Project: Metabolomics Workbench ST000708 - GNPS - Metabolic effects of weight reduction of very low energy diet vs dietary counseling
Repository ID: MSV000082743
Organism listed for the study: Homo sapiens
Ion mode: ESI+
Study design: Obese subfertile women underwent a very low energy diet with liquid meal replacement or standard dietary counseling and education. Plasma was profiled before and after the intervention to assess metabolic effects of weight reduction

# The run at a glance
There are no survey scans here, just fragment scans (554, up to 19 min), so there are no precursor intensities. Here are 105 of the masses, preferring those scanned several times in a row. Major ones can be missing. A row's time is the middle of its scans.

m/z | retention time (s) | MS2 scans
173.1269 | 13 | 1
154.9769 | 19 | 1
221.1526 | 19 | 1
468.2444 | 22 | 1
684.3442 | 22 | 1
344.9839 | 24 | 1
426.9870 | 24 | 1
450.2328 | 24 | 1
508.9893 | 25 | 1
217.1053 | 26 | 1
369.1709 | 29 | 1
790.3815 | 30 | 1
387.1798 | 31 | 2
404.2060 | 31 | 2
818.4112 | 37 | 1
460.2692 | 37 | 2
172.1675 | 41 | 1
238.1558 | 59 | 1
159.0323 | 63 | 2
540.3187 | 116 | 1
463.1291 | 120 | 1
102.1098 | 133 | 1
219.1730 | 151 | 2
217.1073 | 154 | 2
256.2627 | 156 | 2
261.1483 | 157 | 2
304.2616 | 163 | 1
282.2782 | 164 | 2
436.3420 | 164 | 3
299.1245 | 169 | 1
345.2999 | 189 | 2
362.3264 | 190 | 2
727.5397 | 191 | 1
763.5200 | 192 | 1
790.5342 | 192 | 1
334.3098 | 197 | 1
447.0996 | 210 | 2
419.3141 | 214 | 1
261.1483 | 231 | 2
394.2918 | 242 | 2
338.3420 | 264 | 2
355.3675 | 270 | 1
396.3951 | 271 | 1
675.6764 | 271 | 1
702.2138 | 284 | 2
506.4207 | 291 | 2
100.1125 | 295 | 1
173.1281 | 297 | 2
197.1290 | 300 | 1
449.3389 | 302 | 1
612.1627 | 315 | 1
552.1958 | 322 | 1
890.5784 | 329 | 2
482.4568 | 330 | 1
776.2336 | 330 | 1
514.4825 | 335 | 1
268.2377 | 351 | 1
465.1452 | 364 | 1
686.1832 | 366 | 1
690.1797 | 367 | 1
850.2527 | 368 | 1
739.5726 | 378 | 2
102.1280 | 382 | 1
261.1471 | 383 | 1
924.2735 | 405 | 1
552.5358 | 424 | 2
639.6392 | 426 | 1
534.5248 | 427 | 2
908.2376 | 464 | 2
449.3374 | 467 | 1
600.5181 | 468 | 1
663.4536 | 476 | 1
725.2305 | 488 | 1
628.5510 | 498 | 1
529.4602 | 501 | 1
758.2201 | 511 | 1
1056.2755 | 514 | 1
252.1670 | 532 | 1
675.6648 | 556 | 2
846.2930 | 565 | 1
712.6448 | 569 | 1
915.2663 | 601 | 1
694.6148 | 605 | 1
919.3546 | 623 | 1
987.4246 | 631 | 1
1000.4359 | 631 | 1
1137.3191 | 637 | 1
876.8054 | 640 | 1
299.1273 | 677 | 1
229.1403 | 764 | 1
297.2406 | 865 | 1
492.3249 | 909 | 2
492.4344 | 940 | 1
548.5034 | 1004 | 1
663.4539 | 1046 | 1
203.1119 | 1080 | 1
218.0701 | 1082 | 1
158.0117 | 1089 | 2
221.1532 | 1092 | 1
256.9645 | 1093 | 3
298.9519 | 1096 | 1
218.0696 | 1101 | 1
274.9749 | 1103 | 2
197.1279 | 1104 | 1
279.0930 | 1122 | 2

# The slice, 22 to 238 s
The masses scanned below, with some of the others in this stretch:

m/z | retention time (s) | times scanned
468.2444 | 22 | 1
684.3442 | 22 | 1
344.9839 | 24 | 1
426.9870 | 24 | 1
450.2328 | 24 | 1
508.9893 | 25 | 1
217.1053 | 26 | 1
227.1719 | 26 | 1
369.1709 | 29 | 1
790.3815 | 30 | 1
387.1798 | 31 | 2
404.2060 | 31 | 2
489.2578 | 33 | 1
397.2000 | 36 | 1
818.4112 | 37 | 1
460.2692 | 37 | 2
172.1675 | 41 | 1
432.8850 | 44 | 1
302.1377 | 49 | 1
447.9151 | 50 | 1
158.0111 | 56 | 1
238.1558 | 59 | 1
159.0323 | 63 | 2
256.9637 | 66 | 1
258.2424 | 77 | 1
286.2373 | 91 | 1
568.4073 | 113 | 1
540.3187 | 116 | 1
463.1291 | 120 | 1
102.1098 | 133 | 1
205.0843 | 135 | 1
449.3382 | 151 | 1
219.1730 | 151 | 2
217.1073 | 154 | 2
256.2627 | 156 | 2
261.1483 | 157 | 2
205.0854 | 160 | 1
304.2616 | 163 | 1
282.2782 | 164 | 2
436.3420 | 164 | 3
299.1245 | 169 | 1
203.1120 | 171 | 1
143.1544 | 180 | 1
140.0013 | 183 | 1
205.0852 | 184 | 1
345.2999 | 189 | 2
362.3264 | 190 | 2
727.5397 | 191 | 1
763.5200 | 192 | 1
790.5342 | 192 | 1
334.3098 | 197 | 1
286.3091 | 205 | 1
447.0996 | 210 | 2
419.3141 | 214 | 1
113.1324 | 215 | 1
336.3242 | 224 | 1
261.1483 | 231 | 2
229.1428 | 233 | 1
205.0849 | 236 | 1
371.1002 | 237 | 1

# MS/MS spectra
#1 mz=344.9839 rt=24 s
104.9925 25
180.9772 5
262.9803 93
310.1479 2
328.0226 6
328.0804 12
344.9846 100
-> Candidate ion formulas, none certain: C7H7N4NaO9P+ 0.11.

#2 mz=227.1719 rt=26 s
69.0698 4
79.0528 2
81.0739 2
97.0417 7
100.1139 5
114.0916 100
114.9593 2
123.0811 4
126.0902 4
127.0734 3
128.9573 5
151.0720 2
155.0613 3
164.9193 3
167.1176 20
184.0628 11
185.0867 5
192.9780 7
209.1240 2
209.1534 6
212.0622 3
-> Possibly a dimer of the ion at 114.0916. By mass alone: 167.1176 C9H15N2O+.

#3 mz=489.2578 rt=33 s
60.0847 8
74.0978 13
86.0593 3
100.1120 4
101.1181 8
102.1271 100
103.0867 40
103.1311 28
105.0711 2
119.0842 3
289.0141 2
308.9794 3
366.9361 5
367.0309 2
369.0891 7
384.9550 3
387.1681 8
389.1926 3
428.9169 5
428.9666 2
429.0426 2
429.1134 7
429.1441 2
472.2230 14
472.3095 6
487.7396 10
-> By mass alone: 103.0867 C4H11N2O+, 102.1271 C6H16N+.

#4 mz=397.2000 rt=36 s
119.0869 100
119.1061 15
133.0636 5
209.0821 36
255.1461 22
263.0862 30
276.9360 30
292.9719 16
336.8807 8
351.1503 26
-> The ion is C24H29O5+. A better scan would help confirm this.

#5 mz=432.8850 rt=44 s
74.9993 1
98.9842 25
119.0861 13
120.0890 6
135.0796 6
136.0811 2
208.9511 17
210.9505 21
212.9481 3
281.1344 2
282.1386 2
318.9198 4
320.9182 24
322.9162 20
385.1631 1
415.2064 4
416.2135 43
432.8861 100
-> Reads as inorganic or metal-containing ion. Estimated probability 0.80.

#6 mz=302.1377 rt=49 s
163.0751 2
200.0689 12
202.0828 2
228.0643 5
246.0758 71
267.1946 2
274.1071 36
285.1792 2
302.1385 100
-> Neutral losses: C4H8 to 246.0758. Candidate ion formulas, none certain: C17H20NO4+ 0.35.

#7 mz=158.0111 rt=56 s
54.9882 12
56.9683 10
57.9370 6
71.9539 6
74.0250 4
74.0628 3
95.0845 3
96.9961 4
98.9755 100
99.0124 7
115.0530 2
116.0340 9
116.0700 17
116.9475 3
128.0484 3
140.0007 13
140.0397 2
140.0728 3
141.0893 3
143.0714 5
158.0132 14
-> Probably not a sample metabolite as such: calcium adduct ion, CaC2H6N4O2+. Estimated probability 0.59.

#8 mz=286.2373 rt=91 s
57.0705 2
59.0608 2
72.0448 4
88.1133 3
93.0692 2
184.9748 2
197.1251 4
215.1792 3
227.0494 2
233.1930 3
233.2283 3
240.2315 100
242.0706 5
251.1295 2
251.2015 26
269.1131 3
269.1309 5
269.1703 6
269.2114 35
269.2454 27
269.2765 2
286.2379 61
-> Tentative composition C16H32NO3+. This ion alone may not settle the call. Estimated probability 0.51.
Peaks: 240.2315 C15H30NO+ (loss of CH2O2); 269.2114 C16H29O3+ (loss of NH3); 286.2379 precursor

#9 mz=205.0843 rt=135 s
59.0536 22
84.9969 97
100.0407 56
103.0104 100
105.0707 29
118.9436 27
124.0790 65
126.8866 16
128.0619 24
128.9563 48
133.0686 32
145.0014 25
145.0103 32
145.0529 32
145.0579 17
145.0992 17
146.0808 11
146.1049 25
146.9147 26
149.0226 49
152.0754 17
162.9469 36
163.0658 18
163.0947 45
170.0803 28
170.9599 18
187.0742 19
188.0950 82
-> Neutral losses: H2O to 187.0742, C4H8 to 149.0226.

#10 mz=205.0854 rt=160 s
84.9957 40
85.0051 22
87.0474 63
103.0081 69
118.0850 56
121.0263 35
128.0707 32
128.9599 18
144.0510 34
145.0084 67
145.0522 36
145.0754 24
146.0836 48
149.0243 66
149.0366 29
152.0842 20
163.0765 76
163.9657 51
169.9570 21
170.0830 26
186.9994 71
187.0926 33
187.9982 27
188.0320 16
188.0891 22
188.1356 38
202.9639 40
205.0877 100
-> By mass alone: 145.0754 C9H9N2+, 128.0707 C6H10NO2+.

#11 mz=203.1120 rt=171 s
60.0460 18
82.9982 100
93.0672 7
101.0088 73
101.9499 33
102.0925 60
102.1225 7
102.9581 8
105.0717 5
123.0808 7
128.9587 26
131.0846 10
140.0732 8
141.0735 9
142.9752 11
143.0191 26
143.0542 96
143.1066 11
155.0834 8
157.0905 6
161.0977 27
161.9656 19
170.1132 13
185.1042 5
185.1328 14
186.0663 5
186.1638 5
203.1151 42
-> Not annotated.

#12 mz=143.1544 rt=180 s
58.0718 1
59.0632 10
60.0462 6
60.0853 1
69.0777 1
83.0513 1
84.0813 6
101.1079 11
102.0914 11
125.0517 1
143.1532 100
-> C8H19N2+; most likely C8H18N2 as [M+H]+. No structure assigned.

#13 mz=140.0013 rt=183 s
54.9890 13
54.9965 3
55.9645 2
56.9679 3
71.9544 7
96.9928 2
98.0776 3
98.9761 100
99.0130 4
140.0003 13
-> Reads as inorganic or metal-containing ion. Estimated probability 0.80.

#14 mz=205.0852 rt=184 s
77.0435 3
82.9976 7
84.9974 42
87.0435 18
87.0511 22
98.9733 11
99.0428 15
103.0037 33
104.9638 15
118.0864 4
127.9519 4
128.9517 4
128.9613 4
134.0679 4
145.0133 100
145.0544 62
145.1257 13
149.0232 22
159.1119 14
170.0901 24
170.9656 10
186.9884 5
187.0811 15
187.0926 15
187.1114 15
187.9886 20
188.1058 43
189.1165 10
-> Tentative composition C12H13O3+. The call may need more than this one scan. Some main peaks are unassigned, so the spectrum may be mixed.

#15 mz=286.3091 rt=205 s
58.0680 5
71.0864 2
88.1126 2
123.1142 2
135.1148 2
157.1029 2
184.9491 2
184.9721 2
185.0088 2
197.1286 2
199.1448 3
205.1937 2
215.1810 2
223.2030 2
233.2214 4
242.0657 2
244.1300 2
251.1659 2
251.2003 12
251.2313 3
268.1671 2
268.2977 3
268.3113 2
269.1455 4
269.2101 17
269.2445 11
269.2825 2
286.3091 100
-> Neutral losses: NH3 to 269.2825, H2O to 268.2977. By mass alone: 88.1126 C5H14N+.

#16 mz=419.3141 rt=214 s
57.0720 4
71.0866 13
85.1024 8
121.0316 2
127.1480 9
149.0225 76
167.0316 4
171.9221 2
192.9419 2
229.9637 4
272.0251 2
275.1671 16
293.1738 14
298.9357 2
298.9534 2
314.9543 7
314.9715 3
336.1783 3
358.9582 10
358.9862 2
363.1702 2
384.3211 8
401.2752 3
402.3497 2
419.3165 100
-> C26H43O4+; most likely C26H42O4 as [M+H]+. No structure assigned. A better scan would help confirm this. Estimated probability 0.77.
Peaks: 127.1480 C9H19+; 149.0225 C8H5O3+; 293.1738 C17H25O4+ (loss of C9H18); 419.3165 precursor
Chance of each structure for C26H42O4 [M+H]+: 0.18 Diisononyl phthalate, CC(C)CCCCCCOC(=O)c1ccccc1C(=O)OCCCCCCC(C)C; 0.06 Bis(3,5,5-trimethylhexyl) phthalate, CC(CCOC(=O)c1ccccc1C(=O)OCCC(C)CC(C)(C)C)CC(C)(C)C; 0.76 other

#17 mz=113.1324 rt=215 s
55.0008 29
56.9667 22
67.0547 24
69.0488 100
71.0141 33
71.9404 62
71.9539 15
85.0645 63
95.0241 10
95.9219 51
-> Not annotated.

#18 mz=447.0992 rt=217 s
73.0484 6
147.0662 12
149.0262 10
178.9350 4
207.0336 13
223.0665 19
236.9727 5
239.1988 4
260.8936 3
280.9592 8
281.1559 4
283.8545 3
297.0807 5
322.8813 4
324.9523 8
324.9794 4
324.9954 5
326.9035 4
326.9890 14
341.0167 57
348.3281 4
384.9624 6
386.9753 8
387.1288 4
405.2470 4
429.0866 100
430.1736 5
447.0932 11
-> Reads as siloxane background ion. Estimated probability 0.95.

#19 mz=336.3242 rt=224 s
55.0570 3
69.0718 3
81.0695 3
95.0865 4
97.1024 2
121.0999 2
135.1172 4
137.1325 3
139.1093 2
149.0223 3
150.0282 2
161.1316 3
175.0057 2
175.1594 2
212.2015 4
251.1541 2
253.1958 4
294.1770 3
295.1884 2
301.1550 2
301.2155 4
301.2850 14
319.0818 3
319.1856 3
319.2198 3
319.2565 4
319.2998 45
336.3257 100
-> By mass alone: 137.1325 C10H17+, 135.1172 C10H15+, 81.0695 C6H9+.

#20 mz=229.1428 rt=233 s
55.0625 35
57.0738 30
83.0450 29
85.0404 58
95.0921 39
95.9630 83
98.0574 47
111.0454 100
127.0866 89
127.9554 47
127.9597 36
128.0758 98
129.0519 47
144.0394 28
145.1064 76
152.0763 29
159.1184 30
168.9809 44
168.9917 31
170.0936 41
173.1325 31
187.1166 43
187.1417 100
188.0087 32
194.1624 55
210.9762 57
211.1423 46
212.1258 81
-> Tentative composition C12H21O4+. The call may need more than this one scan.

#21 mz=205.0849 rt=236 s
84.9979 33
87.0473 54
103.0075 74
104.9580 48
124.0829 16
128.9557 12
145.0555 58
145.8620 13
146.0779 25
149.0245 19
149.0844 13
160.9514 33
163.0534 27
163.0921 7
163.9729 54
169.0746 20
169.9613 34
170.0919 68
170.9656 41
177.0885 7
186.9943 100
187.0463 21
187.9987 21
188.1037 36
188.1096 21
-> Tentative composition C12H13O3+. The call may need more than this one scan. Some main peaks are unassigned, so the spectrum may be mixed.

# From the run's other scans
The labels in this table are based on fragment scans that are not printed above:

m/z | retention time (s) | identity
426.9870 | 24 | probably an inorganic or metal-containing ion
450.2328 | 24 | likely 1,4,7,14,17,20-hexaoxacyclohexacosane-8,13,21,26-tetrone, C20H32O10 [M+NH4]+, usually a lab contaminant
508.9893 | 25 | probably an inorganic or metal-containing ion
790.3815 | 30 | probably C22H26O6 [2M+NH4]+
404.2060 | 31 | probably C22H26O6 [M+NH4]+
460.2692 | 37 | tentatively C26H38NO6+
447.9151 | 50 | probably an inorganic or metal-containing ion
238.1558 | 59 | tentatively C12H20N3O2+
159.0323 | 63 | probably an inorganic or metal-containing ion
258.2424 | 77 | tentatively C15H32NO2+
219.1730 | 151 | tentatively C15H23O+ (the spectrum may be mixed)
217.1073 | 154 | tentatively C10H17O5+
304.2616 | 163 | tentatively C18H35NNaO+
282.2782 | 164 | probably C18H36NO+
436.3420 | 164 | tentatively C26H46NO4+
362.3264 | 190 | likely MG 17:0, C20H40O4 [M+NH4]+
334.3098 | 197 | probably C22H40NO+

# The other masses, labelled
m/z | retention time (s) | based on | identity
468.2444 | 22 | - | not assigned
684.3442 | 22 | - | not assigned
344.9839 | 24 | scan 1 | not assigned
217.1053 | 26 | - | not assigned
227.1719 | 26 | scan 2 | not assigned
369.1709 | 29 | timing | probably [M+H-H2O]+ of the molecule that gives 790.3815 (C22H26O6)
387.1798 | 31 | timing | probably [M+H]+ of the molecule that gives 404.2060 (C22H26O6)
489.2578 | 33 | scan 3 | not assigned
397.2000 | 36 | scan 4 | probably C24H29O5+
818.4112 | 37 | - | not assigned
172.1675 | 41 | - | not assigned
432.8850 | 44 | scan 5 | probably an inorganic or metal-containing ion
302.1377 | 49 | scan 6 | not assigned
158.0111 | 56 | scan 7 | probably a calcium adduct ion
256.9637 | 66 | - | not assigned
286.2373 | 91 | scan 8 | tentatively C16H32NO3+
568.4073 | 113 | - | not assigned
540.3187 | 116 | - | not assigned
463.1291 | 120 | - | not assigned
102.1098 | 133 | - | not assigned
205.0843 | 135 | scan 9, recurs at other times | not assigned (perhaps background, or a peak's tail)
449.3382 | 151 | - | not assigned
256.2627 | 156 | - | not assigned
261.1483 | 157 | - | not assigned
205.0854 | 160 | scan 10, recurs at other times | not assigned (perhaps background, or a peak's tail)
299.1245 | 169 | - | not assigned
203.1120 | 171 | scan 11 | not assigned
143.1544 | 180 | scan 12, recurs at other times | probably C8H18N2 [M+H]+ (perhaps background, or a peak's tail)
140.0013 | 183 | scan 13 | probably an inorganic or metal-containing ion
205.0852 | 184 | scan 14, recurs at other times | tentatively C12H13O3+ (the spectrum may be mixed) (perhaps background, or a peak's tail)
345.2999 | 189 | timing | probably [M+H]+ of the molecule that gives 362.3264 (likely MG 17:0)
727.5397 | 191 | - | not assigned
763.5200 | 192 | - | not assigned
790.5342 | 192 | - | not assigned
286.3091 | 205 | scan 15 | not assigned
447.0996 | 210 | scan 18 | probably a siloxane background ion
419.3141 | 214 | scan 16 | probably C26H42O4 [M+H]+
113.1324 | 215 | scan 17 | not assigned
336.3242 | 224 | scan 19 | not assigned
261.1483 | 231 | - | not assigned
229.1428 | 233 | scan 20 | tentatively C12H21O4+
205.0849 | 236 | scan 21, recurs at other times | tentatively C12H13O3+ (the spectrum may be mixed) (perhaps background, or a peak's tail)
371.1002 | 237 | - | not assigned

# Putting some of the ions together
- At 30 s, 2 masses probably come from one molecule, C22H26O6: 790.3815 [2M+NH4]+ and 369.1709 [M+H-H2O]+.
- At 31 s, 2 masses probably come from one molecule, C22H26O6: 404.2060 [M+NH4]+ and 387.1798 [M+H]+.
- At 190 s, 2 masses probably come from one molecule, likely MG 17:0 (C20H40O4): 362.3264 [M+NH4]+ and 345.2999 [M+H]+.